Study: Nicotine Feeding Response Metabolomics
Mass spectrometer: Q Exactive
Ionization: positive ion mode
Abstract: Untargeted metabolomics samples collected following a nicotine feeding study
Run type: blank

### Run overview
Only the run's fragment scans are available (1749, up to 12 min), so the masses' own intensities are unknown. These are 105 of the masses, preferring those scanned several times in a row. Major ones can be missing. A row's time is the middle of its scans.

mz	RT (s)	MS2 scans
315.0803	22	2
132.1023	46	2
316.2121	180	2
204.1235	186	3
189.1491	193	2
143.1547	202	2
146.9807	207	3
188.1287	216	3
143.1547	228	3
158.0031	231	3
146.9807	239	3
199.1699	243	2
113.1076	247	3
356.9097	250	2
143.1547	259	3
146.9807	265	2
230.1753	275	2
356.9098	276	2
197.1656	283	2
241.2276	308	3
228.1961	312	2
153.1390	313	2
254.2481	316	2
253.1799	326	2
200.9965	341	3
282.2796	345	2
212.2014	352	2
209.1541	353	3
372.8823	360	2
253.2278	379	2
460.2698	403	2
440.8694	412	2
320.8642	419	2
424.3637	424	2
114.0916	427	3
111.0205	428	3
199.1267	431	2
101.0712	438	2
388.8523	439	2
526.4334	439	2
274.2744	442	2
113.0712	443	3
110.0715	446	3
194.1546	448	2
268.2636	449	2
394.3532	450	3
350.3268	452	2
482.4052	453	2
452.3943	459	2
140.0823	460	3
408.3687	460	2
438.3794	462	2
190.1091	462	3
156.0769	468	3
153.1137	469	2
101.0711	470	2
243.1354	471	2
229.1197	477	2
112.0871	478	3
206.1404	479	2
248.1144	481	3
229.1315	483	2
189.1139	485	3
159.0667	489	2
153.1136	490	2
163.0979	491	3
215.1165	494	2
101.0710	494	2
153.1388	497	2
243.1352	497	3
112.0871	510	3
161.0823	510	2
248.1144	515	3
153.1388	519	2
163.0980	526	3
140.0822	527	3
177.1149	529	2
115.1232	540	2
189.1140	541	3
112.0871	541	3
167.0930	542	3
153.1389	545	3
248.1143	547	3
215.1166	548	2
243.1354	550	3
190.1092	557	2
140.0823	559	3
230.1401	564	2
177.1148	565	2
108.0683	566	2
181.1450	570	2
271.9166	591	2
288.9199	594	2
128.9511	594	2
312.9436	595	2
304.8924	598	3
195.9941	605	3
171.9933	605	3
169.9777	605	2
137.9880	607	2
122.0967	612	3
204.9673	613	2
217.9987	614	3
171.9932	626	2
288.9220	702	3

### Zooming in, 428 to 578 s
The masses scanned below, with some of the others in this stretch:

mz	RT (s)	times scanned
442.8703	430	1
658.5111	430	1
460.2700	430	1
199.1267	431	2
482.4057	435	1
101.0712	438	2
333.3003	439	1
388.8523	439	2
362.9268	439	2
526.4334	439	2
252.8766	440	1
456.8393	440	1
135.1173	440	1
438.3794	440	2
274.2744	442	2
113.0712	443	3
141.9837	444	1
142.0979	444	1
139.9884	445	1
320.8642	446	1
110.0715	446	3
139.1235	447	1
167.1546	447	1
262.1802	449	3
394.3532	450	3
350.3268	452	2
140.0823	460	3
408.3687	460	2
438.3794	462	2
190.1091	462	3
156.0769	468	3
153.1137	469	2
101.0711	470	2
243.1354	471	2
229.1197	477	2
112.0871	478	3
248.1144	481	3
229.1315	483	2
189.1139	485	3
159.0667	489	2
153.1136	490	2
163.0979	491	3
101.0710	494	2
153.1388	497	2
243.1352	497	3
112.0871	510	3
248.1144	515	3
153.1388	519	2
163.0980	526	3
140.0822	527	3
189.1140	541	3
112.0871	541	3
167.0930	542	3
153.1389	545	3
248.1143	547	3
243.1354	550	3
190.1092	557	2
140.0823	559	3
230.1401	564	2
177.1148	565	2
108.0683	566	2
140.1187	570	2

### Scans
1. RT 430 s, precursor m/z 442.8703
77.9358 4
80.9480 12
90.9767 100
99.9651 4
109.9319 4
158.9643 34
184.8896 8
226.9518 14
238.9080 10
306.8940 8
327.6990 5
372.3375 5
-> Likely inorganic or metal-containing ion. (p = 0.80)

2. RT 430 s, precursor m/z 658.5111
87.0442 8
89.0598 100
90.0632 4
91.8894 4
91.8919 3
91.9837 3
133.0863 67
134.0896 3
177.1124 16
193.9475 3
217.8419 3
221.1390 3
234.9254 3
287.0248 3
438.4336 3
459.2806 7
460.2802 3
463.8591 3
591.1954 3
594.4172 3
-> Likely formula C33H68O11 ([M+NH4]+, ion C33H72NO11+). (p = 0.77).
Fragment ions: m/z 459.2806 C20H43O11+ (C13H29N lost); m/z 177.1124 C8H17O4+; m/z 133.0863 C6H13O3+; m/z 89.0598 C4H9O2+; m/z 87.0442 C4H7O2+
Candidates for C33H68O11 [M+NH4]+, with the chance of each: 23% C13-Alcohol-10-ethoxylate, CCCCCCCCCCCCCOCCOCCOCCOCCOCCOCCOCCOCCOCCOCCO; 20% CCCCCCCCCCCC(C)OCCOCCOCCOCCOCCOCCOCCOCCOCCOCCO; 5% CC(C)CCCCCCCCCCOCCOCCOCCOCCOCCOCCOCCOCCOCCOCCO; 52% something else

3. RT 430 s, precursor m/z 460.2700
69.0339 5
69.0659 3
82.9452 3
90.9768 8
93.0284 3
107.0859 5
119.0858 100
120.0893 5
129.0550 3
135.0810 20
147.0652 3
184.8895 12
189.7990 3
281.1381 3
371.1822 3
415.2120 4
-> Tentative formulas, best first: C26H38NO6+ 0.72. If C26H38NO6+: assigned product ions: 415.2120 C24H31O6+, 135.0810 C9H11O+, 119.0858 C9H11+, 107.0859 C8H11+, 69.0339 C4H5O+. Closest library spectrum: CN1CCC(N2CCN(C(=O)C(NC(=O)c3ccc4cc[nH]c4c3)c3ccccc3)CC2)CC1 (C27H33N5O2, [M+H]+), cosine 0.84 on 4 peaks; too weak to name it.

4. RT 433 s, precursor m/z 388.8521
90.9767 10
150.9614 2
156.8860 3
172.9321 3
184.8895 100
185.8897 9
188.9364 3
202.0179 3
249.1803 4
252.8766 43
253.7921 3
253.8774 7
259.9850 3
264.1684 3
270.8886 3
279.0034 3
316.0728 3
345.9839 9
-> Likely inorganic or metal-containing ion. (p = 0.80)

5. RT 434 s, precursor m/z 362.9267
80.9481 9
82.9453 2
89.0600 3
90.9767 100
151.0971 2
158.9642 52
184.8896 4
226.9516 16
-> Likely salt cluster ion. (p = 0.94)

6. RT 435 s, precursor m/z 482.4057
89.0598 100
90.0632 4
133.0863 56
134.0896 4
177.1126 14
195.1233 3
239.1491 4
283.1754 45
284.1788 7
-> Likely formula C25H52O7 ([M+NH4]+, ion C25H56NO7+). (p = 0.89).
Fragment ions: m/z 283.1754 C12H27O7+ (C13H29N lost)
Candidates for C25H52O7 [M+NH4]+, with the chance of each: 27% CCCCCCCCCCCCCOCCOCCOCCOCCOCCOCCO; 8% CCCCCCCCCCCC(C)OCCOCCOCCOCCOCCOCCO (in silico); 65% something else

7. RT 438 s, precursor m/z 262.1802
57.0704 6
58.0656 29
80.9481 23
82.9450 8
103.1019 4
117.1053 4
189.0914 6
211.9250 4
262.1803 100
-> Likely formula C16H23NO2 ([M+H]+, ion C16H24NO2+).

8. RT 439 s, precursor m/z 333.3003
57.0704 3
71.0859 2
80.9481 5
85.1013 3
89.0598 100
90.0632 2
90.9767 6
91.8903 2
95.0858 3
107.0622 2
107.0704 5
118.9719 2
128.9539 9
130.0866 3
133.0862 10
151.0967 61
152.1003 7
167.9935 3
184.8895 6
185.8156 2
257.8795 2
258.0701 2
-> [M+H]+ of C19H40O4; a weak lead is 2-[2-(2-tridecoxyethoxy)ethoxy]ethanol, CCCCCCCCCCCCCOCCOCCOCCO or something close to it. (p = 0.70).
Fragment ions: m/z 151.0967 C6H15O4+ (C13H26 lost); m/z 107.0704 C4H11O3+

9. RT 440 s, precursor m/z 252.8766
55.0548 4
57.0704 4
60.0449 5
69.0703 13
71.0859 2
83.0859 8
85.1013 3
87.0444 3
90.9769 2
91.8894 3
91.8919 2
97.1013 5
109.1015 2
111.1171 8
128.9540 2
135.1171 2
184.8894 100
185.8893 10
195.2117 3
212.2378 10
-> Formula: undetermined. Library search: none.

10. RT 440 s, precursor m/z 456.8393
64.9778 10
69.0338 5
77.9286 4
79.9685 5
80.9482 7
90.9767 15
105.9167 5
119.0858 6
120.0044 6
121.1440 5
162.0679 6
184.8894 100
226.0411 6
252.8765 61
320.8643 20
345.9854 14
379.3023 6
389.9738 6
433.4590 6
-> Likely inorganic or metal-containing ion. (p = 0.80)

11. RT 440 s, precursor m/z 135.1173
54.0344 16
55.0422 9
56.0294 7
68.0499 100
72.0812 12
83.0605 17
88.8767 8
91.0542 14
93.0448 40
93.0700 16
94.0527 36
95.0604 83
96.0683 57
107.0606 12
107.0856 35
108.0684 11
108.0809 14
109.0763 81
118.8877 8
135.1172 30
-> Tentative composition C10H15+. The call may need more than this one scan. Much of the strong signal is not assigned to this ion.

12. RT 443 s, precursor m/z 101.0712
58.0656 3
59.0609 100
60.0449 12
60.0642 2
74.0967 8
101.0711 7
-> Likely formula C4H8N2O ([M+H]+, ion C4H9N2O+). (p = 0.82).
Fragment ions: m/z 101.0711 C4H9N2O+ (precursor); m/z 60.0449 C2H6NO+ (C2H3N lost); m/z 59.0609 C2H7N2+ (C2H2O lost)
Candidates for C4H8N2O [M+H]+, with the chance of each: 20% N-(1-aminoethylidene)acetamide, CC(=O)N=C(C)N; 5% N-(methyliminomethyl)acetamide, CN=CNC(C)=O; 75% something else

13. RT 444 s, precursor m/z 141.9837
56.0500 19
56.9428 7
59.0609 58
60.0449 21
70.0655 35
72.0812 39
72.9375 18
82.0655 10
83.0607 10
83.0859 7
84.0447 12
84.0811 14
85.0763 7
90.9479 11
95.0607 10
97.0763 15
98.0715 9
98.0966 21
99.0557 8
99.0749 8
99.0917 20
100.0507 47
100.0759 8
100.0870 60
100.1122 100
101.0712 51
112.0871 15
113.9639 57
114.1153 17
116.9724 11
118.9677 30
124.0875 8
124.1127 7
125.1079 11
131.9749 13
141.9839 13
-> Formula: undetermined. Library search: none.

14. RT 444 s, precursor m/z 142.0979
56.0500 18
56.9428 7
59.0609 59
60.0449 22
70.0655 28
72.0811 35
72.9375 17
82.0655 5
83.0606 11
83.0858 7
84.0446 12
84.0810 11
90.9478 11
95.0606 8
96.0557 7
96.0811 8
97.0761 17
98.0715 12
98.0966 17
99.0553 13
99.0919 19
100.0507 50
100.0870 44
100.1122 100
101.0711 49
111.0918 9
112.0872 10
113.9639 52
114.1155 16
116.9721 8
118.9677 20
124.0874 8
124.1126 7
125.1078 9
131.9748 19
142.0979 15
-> Ion formula C6H12N3O+; adduct and structure open. (p = 0.98).
Fragment ions: m/z 142.0979 C6H12N3O+ (precursor); m/z 124.0874 C6H10N3+ (H2O lost); m/z 112.0872 C5H10N3+ (CH2O lost); m/z 101.0711 C4H9N2O+ (C2H3N lost); m/z 100.0870 C4H10N3+ (C2H2O lost); m/z 100.0507 C3H6N3O+ (C3H6 lost); m/z 99.0919 C5H11N2+ (HNCO lost); m/z 99.0553 C4H7N2O+ (C2H5N lost); m/z 98.0715 C4H8N3+ (C2H4O lost); m/z 97.0761 C5H9N2+ (CH3NO lost); m/z 96.0557 C4H6N3+ (C2H6O lost); m/z 95.0606 C5H7N2+ (CH5NO lost); m/z 84.0810 C5H10N+ (CH2N2O lost); m/z 84.0446 C4H6NO+ (C2H6N2 lost); m/z 83.0606 C4H7N2+ (C2H5NO lost); m/z 82.0655 C5H8N+ (CH4N2O lost); m/z 72.0811 C4H10N+ (C2H2N2O lost); m/z 70.0655 C4H8N+ (C2H4N2O lost); m/z 60.0449 C2H6NO+ (C4H6N2 lost); m/z 59.0609 C2H7N2+ (C4H5NO lost); m/z 56.0500 C3H6N+ (C3H6N2O lost)

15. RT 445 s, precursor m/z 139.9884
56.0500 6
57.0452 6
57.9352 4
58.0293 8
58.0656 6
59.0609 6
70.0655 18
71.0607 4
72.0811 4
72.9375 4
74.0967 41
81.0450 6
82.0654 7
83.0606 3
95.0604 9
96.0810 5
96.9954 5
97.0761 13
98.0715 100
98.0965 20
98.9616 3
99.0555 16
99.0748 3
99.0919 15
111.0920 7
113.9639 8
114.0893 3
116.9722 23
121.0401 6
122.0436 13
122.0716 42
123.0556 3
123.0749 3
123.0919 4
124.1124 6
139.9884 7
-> Formula: undetermined. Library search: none.

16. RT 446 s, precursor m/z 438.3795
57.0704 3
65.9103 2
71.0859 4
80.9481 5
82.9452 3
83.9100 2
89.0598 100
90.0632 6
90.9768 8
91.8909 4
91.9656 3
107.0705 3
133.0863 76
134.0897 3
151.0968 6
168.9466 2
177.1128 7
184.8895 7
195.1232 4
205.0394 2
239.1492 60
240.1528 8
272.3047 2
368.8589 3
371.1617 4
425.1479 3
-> Likely formula C23H48O6 ([M+NH4]+, ion C23H52NO6+). (p = 0.90). Class: Organooxygen compounds.
Fragment ions: m/z 239.1492 C10H23O6+ (C13H29N lost); m/z 151.0968 C6H15O4+
Candidates for C23H48O6 [M+NH4]+, with the chance of each: 13% 2-[2-[2-[2-(2-tridecoxyethoxy)ethoxy]ethoxy]ethoxy]ethanol, CCCCCCCCCCCCCOCCOCCOCCOCCOCCO; 8% CCCCCCCCCCCC(C)OCCOCCOCCOCCOCCO (in silico); 3% CCCCCCCC(CCCCC)OCCOCCOCCOCCOCCO; 76% something else

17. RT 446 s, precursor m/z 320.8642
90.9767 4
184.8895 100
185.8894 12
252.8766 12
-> Likely inorganic or metal-containing ion. (p = 0.80)

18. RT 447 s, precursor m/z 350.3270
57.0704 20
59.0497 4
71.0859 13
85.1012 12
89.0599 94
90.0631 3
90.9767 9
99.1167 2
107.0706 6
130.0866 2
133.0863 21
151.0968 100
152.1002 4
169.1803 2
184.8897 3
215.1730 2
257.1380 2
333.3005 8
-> [M+NH4]+ of C19H40O4; a weak lead is 2-[2-(2-tridecoxyethoxy)ethoxy]ethanol, CCCCCCCCCCCCCOCCOCCOCCO or something close to it. (p = 0.58). Class: Organooxygen compounds.
Fragment ions: m/z 333.3005 C19H41O4+ (NH3 lost); m/z 151.0968 C6H15O4+ (C13H29N lost); m/z 107.0706 C4H11O3+; m/z 85.1012 C6H13+; m/z 71.0859 C5H11+; m/z 59.0497 C3H7O+; m/z 57.0704 C4H9+

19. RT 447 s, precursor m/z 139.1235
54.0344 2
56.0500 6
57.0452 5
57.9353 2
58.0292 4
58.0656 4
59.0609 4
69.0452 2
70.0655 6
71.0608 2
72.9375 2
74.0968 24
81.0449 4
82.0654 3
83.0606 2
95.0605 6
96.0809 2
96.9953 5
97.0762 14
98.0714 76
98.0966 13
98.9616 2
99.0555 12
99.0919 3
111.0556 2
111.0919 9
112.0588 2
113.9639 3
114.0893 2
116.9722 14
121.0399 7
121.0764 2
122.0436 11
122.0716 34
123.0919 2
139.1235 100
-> Tentative composition C8H15N2+. The call may need more than this one scan.

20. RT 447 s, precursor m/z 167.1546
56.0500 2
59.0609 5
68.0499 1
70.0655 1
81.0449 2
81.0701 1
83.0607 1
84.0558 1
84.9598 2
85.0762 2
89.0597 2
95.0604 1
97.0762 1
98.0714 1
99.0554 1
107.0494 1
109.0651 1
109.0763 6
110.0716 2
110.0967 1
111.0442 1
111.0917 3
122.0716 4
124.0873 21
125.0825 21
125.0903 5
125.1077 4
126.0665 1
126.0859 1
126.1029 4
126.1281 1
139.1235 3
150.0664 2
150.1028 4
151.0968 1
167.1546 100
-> Tentative composition C10H19N2+. The call may need more than this one scan.

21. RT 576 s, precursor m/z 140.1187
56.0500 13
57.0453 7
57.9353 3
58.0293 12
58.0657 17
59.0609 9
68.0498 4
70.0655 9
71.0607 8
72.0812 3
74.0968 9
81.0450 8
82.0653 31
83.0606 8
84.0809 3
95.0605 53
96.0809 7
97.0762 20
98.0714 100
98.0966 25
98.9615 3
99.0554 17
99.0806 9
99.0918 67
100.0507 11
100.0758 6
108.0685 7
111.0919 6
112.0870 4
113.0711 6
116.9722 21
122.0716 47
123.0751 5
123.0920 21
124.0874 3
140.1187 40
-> Ion formula C7H14N3+; adduct and structure open. (p = 0.97).
Fragment ions: m/z 140.1187 C7H14N3+ (precursor); m/z 123.0920 C7H11N2+ (NH3 lost); m/z 112.0870 C5H10N3+ (C2H4 lost); m/z 111.0919 C6H11N2+ (CH3N lost); m/z 99.0918 C5H11N2+ (C2H3N lost); m/z 98.0966 C6H12N+ (CH2N2 lost); m/z 98.0714 C4H8N3+ (C3H6 lost); m/z 97.0762 C5H9N2+ (C2H5N lost); m/z 96.0809 C6H10N+ (CH4N2 lost); m/z 95.0605 C5H7N2+ (C2H7N lost); m/z 83.0606 C4H7N2+ (C3H7N lost); m/z 82.0653 C5H8N+ (C2H6N2 lost); m/z 81.0450 C4H5N2+ (C3H9N lost); m/z 74.0968 C4H12N+ (C3H2N2 lost); m/z 71.0607 C3H7N2+ (C4H7N lost); m/z 70.0655 C4H8N+ (C3H6N2 lost); m/z 68.0498 C4H6N+ (C3H8N2 lost); m/z 59.0609 C2H7N2+ (C5H7N lost); m/z 58.0657 C3H8N+ (C4H6N2 lost); m/z 57.0453 C2H5N2+ (C5H9N lost); m/z 56.0500 C3H6N+ (C4H8N2 lost)

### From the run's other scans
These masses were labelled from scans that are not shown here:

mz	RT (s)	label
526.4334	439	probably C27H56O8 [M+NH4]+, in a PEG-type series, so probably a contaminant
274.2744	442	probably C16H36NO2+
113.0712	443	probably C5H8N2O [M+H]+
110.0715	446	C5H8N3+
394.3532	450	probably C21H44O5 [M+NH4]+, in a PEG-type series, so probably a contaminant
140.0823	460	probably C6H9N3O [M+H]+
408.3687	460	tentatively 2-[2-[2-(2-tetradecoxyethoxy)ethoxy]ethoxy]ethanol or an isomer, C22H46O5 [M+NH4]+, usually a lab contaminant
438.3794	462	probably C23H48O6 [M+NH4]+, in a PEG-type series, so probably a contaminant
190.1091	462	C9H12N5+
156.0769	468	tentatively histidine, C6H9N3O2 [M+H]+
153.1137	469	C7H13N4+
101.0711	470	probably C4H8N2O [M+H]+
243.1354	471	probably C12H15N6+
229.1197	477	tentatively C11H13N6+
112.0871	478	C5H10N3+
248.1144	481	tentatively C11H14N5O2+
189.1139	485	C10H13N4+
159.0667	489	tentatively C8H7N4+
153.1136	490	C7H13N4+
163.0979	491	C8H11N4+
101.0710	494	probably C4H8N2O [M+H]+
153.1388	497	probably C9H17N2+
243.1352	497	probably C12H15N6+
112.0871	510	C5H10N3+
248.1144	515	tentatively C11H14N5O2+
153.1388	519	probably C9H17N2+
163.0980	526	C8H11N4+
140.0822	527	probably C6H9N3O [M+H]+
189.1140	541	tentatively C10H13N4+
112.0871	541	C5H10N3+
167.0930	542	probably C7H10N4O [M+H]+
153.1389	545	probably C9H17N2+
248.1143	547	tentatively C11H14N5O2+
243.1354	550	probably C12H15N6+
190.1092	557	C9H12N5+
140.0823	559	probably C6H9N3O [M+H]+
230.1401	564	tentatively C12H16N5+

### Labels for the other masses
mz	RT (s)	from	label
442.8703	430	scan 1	probably an inorganic or metal-containing ion
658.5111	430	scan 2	probably C33H68O11 [M+NH4]+
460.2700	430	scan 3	unassigned
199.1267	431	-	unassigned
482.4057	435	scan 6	probably C25H52O7 [M+NH4]+, in a PEG-type series, so probably a contaminant
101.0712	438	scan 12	probably C4H8N2O [M+H]+
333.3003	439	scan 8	tentatively 2-[2-(2-tridecoxyethoxy)ethoxy]ethanol or an isomer, C19H40O4 [M+H]+, usually a lab contaminant
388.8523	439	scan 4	probably an inorganic or metal-containing ion
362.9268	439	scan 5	probably a salt cluster ion
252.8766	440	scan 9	unassigned
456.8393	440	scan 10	probably an inorganic or metal-containing ion
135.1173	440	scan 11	tentatively C10H15+ (the spectrum may be mixed)
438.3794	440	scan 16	probably C23H48O6 [M+NH4]+, in a PEG-type series, so probably a contaminant
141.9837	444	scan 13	unassigned
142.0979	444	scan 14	C6H12N3O+
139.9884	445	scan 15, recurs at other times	unassigned (perhaps background, or a peak's tail)
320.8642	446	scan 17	probably an inorganic or metal-containing ion
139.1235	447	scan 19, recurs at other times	tentatively C8H15N2+ (perhaps background, or a peak's tail)
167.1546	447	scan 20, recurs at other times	tentatively C10H19N2+ (perhaps background, or a peak's tail)
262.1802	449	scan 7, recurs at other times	probably C16H23NO2 [M+H]+ (perhaps background, or a peak's tail)
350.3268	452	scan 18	tentatively 2-[2-(2-tridecoxyethoxy)ethoxy]ethanol or an isomer, C19H40O4 [M+NH4]+, usually a lab contaminant
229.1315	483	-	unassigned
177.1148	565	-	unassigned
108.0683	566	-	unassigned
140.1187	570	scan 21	C7H14N3+